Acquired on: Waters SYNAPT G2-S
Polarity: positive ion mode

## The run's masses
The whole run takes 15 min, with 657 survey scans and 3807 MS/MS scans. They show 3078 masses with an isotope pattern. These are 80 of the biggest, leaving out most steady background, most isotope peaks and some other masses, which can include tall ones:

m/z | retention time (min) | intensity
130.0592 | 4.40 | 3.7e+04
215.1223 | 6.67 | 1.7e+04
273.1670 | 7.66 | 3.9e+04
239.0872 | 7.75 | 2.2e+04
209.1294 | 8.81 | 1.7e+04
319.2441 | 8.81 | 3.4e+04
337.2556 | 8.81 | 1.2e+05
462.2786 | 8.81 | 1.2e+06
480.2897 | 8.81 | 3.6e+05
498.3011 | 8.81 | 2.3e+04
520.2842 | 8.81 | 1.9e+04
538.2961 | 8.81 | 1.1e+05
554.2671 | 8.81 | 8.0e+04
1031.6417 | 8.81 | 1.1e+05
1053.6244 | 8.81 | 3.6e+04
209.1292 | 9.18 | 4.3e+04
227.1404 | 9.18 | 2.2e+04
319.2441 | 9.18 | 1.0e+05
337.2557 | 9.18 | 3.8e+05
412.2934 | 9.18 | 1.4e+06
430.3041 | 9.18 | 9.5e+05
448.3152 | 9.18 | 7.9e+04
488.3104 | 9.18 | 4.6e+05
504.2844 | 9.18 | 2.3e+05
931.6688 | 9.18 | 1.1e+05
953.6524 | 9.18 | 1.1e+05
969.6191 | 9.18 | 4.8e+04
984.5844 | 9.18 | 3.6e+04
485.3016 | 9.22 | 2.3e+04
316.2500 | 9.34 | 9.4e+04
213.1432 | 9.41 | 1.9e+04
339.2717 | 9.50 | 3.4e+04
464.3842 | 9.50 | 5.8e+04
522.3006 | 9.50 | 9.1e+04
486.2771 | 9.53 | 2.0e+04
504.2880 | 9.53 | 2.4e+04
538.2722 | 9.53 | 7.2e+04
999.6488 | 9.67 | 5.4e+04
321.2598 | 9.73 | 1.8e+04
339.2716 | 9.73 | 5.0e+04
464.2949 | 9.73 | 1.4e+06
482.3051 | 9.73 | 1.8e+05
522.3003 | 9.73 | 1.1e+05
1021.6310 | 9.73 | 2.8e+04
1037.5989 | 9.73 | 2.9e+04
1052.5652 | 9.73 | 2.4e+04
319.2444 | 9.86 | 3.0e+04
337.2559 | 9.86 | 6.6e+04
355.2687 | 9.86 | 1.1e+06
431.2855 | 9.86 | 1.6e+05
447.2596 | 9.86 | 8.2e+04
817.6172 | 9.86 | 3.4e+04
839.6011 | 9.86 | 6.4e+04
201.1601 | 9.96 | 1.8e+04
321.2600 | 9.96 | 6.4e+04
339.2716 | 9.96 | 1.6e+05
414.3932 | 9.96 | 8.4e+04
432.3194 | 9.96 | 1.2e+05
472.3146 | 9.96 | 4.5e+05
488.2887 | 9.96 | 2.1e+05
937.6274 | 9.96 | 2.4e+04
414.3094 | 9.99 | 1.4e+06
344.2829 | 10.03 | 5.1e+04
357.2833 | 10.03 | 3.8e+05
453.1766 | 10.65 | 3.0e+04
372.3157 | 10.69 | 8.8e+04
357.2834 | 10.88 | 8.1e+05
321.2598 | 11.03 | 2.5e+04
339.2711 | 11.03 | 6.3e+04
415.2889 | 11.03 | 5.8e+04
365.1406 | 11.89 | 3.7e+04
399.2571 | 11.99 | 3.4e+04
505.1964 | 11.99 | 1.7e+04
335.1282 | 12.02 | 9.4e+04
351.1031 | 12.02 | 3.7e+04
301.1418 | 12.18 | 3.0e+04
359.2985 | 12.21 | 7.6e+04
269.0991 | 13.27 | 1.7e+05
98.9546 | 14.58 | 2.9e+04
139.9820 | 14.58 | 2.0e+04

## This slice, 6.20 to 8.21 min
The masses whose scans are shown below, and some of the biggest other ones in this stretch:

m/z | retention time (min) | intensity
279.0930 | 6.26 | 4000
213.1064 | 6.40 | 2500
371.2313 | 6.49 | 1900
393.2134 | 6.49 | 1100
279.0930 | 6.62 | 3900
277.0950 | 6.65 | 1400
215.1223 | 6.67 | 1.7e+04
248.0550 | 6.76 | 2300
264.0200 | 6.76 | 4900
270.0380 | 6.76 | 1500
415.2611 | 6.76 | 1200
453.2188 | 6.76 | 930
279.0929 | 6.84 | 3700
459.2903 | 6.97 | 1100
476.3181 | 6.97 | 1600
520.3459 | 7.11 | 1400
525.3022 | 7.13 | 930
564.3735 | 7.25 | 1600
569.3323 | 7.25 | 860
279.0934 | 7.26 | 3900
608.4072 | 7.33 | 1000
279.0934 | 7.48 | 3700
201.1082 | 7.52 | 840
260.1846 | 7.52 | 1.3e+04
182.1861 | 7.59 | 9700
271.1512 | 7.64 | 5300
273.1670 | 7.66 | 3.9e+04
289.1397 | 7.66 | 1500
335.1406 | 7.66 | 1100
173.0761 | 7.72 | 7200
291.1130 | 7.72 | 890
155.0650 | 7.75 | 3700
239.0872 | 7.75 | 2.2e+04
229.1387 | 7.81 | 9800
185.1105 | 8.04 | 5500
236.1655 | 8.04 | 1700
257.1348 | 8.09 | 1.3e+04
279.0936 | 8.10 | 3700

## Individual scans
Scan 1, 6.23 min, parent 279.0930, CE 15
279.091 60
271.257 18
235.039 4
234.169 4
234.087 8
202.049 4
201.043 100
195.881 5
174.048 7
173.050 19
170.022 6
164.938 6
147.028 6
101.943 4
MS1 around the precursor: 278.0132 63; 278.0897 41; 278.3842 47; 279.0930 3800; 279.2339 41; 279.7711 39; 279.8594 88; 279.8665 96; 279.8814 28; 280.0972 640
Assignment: C18H15OP, seen as [M+H]+; assigned to Triphenylphosphine oxide, O=P(c1ccccc1)(c1ccccc1)c1ccccc1. Confidence 1.00.
Possible structures for C18H15OP [M+H]+ (probability): Triphenylphosphine oxide, O=P(c1ccccc1)(c1ccccc1)c1ccccc1, p=1.00; none of these, p=0.00
Annotated peaks: 279.091 = C18H16OP+ precursor; 201.043 = C12H10OP+ (C6H6 lost)

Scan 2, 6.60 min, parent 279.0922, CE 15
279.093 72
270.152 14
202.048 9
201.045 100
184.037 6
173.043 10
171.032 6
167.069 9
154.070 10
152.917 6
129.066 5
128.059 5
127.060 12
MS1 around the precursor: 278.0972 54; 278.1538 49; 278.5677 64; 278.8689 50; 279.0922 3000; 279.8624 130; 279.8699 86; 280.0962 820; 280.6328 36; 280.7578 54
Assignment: Ion C18H16OP+, likely [M+H]+ of C18H15OP; structure open. Confidence 0.94.
Possible structures for C18H15OP [M+H]+ (probability): Triphenylphosphine oxide, O=P(c1ccccc1)(c1ccccc1)c1ccccc1, p=0.10; none of these, p=0.90
Annotated peaks: 279.093 = C18H16OP+ precursor; 201.045 = C12H10OP+ (C6H6 lost)

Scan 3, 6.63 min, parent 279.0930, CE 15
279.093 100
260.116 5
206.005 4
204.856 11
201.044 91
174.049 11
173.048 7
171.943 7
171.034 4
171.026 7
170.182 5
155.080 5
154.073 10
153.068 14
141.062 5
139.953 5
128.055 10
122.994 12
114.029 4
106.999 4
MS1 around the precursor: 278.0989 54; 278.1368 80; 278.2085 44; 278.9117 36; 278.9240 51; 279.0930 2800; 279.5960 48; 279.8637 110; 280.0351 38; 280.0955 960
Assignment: C18H15OP, seen as [M+H]+; assigned to Triphenylphosphine oxide, O=P(c1ccccc1)(c1ccccc1)c1ccccc1. Confidence 1.00. Class: Benzene and substituted derivatives.
Possible structures for C18H15OP [M+H]+ (probability): Triphenylphosphine oxide, O=P(c1ccccc1)(c1ccccc1)c1ccccc1, p=1.00; none of these, p=0.00
Annotated peaks: 279.093 = C18H16OP+ precursor; 201.044 = C12H10OP+ (C6H6 lost)

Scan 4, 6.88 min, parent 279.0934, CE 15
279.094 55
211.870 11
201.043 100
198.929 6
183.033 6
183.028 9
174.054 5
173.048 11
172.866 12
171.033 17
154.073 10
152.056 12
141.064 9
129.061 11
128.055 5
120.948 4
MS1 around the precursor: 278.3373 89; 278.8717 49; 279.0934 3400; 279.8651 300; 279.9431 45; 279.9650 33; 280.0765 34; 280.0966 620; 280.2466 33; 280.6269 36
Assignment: C18H15OP, seen as [M+H]+; assigned to Triphenylphosphine oxide, O=P(c1ccccc1)(c1ccccc1)c1ccccc1. Confidence 1.00. Class: Benzene and substituted derivatives.
Possible structures for C18H15OP [M+H]+ (probability): Triphenylphosphine oxide, O=P(c1ccccc1)(c1ccccc1)c1ccccc1, p=1.00; none of these, p=0.00
Annotated peaks: 279.094 = C18H16OP+ precursor; 201.043 = C12H10OP+ (C6H6 lost)

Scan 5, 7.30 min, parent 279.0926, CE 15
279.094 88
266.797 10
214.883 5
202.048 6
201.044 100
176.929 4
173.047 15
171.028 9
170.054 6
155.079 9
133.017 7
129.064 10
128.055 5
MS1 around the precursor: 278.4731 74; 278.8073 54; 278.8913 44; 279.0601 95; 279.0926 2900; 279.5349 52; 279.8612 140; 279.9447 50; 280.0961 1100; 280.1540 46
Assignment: C18H15OP, seen as [M+H]+; assigned to Triphenylphosphine oxide, O=P(c1ccccc1)(c1ccccc1)c1ccccc1. Confidence 1.00. Class: Benzene and substituted derivatives.
Possible structures for C18H15OP [M+H]+ (probability): Triphenylphosphine oxide, O=P(c1ccccc1)(c1ccccc1)c1ccccc1, p=1.00; none of these, p=0.00
Annotated peaks: 279.094 = C18H16OP+ precursor; 201.044 = C12H10OP+ (C6H6 lost)

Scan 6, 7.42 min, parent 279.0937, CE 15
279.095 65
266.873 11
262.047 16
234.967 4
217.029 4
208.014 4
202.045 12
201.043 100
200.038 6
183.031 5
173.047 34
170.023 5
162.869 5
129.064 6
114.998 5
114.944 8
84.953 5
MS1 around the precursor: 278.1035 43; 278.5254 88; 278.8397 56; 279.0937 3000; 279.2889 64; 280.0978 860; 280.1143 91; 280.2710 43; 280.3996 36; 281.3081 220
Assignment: C18H15OP, seen as [M+H]+; assigned to Triphenylphosphine oxide, O=P(c1ccccc1)(c1ccccc1)c1ccccc1. Confidence 1.00.
Possible structures for C18H15OP [M+H]+ (probability): Triphenylphosphine oxide, O=P(c1ccccc1)(c1ccccc1)c1ccccc1, p=1.00; none of these, p=0.00
Annotated peaks: 279.095 = C18H16OP+ precursor; 201.043 = C12H10OP+ (C6H6 lost)

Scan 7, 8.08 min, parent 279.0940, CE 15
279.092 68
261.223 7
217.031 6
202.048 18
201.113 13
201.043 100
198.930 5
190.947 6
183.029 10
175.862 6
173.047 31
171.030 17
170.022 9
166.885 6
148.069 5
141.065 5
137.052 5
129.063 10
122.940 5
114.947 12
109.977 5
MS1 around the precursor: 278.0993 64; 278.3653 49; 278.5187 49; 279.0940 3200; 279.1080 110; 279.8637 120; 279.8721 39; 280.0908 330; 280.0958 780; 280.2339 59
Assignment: The ion is C18H16OP+. A better scan would help confirm this. Much of the strong signal is not assigned to this ion.

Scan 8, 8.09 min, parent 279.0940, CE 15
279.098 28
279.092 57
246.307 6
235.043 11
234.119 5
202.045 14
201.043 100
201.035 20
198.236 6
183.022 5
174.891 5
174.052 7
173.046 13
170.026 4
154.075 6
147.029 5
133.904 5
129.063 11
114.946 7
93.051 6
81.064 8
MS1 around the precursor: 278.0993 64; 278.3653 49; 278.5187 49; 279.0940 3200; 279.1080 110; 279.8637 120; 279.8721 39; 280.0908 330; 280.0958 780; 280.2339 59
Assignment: The ion is C18H16OP+. Much of the strong signal is not assigned to this ion.

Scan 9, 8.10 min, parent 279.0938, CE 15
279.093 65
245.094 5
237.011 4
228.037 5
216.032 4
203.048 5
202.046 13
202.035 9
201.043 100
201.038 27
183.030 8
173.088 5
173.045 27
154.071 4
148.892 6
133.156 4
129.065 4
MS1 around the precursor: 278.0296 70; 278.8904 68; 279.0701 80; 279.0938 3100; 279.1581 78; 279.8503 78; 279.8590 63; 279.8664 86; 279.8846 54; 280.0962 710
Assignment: Ion C18H16OP+, likely [M+H]+ of C18H15OP; structure open. Confidence 0.93. Class: Benzene and substituted derivatives. A better scan would help confirm this.
Possible structures for C18H15OP [M+H]+ (probability): Triphenylphosphine oxide, O=P(c1ccccc1)(c1ccccc1)c1ccccc1, p=0.10; none of these, p=0.90
Annotated peaks: 279.093 = C18H16OP+ precursor; 201.043 = C12H10OP+ (C6H6 lost)

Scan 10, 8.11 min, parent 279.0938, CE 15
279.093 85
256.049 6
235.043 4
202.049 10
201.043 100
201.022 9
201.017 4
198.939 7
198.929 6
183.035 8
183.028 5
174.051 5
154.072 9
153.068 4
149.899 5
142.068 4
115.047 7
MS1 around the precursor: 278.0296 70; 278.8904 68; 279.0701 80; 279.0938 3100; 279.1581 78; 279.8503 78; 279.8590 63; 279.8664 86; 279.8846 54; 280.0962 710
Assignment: Tentatively Triphenylphosphine oxide, O=P(c1ccccc1)(c1ccccc1)c1ccccc1 (C18H15OP, [M+H]+). Confidence 0.62. Class: Benzene and substituted derivatives.
Possible structures for C18H15OP [M+H]+ (probability): Triphenylphosphine oxide, O=P(c1ccccc1)(c1ccccc1)c1ccccc1, p=0.62; none of these, p=0.38
Annotated peaks: 279.093 = C18H16OP+ precursor; 201.043 = C12H10OP+ (C6H6 lost)

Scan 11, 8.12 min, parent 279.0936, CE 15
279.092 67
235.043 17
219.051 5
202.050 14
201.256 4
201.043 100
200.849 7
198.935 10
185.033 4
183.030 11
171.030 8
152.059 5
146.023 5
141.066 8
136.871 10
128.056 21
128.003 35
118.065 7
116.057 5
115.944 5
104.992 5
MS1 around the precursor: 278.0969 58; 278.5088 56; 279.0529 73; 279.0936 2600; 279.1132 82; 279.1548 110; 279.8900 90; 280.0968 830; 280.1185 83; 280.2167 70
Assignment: The ion is C18H16OP+. Much of the strong signal is not assigned to this ion.

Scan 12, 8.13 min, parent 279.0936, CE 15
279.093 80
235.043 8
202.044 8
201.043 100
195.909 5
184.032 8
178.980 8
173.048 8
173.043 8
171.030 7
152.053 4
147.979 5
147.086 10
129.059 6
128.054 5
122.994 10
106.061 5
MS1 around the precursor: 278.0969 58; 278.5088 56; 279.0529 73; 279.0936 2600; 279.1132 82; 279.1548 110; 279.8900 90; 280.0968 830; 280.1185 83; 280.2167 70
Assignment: C18H15OP, seen as [M+H]+; assigned to Triphenylphosphine oxide, O=P(c1ccccc1)(c1ccccc1)c1ccccc1. Much of the strong signal is not assigned to this ion.

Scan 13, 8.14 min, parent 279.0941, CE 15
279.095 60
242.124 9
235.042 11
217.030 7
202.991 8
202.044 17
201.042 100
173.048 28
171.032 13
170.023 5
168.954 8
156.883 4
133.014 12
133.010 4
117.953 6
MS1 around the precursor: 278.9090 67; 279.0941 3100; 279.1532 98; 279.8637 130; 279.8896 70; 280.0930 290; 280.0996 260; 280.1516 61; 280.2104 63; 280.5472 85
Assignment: The ion is C18H16OP+. A better scan would help confirm this. Much of the strong signal is not assigned to this ion.

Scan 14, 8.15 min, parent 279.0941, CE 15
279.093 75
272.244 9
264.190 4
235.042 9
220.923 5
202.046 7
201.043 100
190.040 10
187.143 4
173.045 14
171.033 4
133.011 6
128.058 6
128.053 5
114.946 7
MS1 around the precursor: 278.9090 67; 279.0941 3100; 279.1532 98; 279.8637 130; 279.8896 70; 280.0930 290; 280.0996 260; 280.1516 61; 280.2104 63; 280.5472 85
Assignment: Tentatively Triphenylphosphine oxide, O=P(c1ccccc1)(c1ccccc1)c1ccccc1 (C18H15OP, [M+H]+). Much of the strong signal is not assigned to this ion.

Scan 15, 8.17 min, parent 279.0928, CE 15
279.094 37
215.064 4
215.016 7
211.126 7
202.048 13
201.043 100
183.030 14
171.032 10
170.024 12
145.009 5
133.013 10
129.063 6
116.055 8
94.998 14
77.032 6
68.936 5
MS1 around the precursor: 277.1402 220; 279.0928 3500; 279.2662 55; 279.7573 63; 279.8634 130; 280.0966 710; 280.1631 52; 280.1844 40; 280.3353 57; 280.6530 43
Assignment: The ion is C18H16OP+. Much of the strong signal is not assigned to this ion.

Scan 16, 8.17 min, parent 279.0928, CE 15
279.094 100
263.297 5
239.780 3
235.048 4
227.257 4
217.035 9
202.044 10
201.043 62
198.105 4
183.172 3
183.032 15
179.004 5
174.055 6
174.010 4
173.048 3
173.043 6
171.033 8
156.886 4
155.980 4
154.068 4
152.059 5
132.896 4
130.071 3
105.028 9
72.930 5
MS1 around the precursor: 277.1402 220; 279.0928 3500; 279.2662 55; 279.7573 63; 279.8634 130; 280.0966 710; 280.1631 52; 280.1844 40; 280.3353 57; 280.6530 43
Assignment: Tentatively Triphenylphosphine oxide, O=P(c1ccccc1)(c1ccccc1)c1ccccc1 (C18H15OP, [M+H]+). Confidence 0.62. Class: Benzene and substituted derivatives.
Possible structures for C18H15OP [M+H]+ (probability): Triphenylphosphine oxide, O=P(c1ccccc1)(c1ccccc1)c1ccccc1, p=0.62; none of these, p=0.38
Annotated peaks: 279.094 = C18H16OP+ precursor; 201.043 = C12H10OP+ (C6H6 lost)

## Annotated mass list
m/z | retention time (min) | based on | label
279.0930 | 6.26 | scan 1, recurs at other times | Triphenylphosphine oxide, C18H15OP [M+H]+, usually a lab contaminant (perhaps background, or a peak's tail)
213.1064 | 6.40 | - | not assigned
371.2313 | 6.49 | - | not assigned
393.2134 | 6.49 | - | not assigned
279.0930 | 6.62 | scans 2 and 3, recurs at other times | Triphenylphosphine oxide, C18H15OP [M+H]+, usually a lab contaminant (perhaps background, or a peak's tail)
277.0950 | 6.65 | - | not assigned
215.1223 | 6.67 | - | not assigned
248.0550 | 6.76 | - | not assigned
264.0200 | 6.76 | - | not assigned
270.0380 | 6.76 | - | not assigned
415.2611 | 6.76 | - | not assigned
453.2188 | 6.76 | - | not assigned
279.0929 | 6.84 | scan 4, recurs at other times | Triphenylphosphine oxide, C18H15OP [M+H]+, usually a lab contaminant (perhaps background, or a peak's tail)
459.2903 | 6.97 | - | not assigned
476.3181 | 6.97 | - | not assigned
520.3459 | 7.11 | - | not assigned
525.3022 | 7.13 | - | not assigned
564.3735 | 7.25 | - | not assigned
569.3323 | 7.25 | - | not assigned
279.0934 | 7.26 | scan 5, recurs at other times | Triphenylphosphine oxide, C18H15OP [M+H]+, usually a lab contaminant (perhaps background, or a peak's tail)
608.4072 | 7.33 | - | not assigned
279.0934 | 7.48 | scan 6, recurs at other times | Triphenylphosphine oxide, C18H15OP [M+H]+, usually a lab contaminant (perhaps background, or a peak's tail)
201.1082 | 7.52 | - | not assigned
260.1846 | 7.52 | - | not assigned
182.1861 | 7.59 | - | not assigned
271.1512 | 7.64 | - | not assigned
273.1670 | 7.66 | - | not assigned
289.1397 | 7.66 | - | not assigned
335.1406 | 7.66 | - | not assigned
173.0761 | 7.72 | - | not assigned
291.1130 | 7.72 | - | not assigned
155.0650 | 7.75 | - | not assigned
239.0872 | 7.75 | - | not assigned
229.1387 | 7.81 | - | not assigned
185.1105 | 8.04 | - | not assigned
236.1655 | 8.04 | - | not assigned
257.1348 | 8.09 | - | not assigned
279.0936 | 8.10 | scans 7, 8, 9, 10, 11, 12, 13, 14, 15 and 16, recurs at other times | likely Triphenylphosphine oxide, C18H15OP [M+H]+ (the spectrum may be mixed), usually a lab contaminant (perhaps background, or a peak's tail)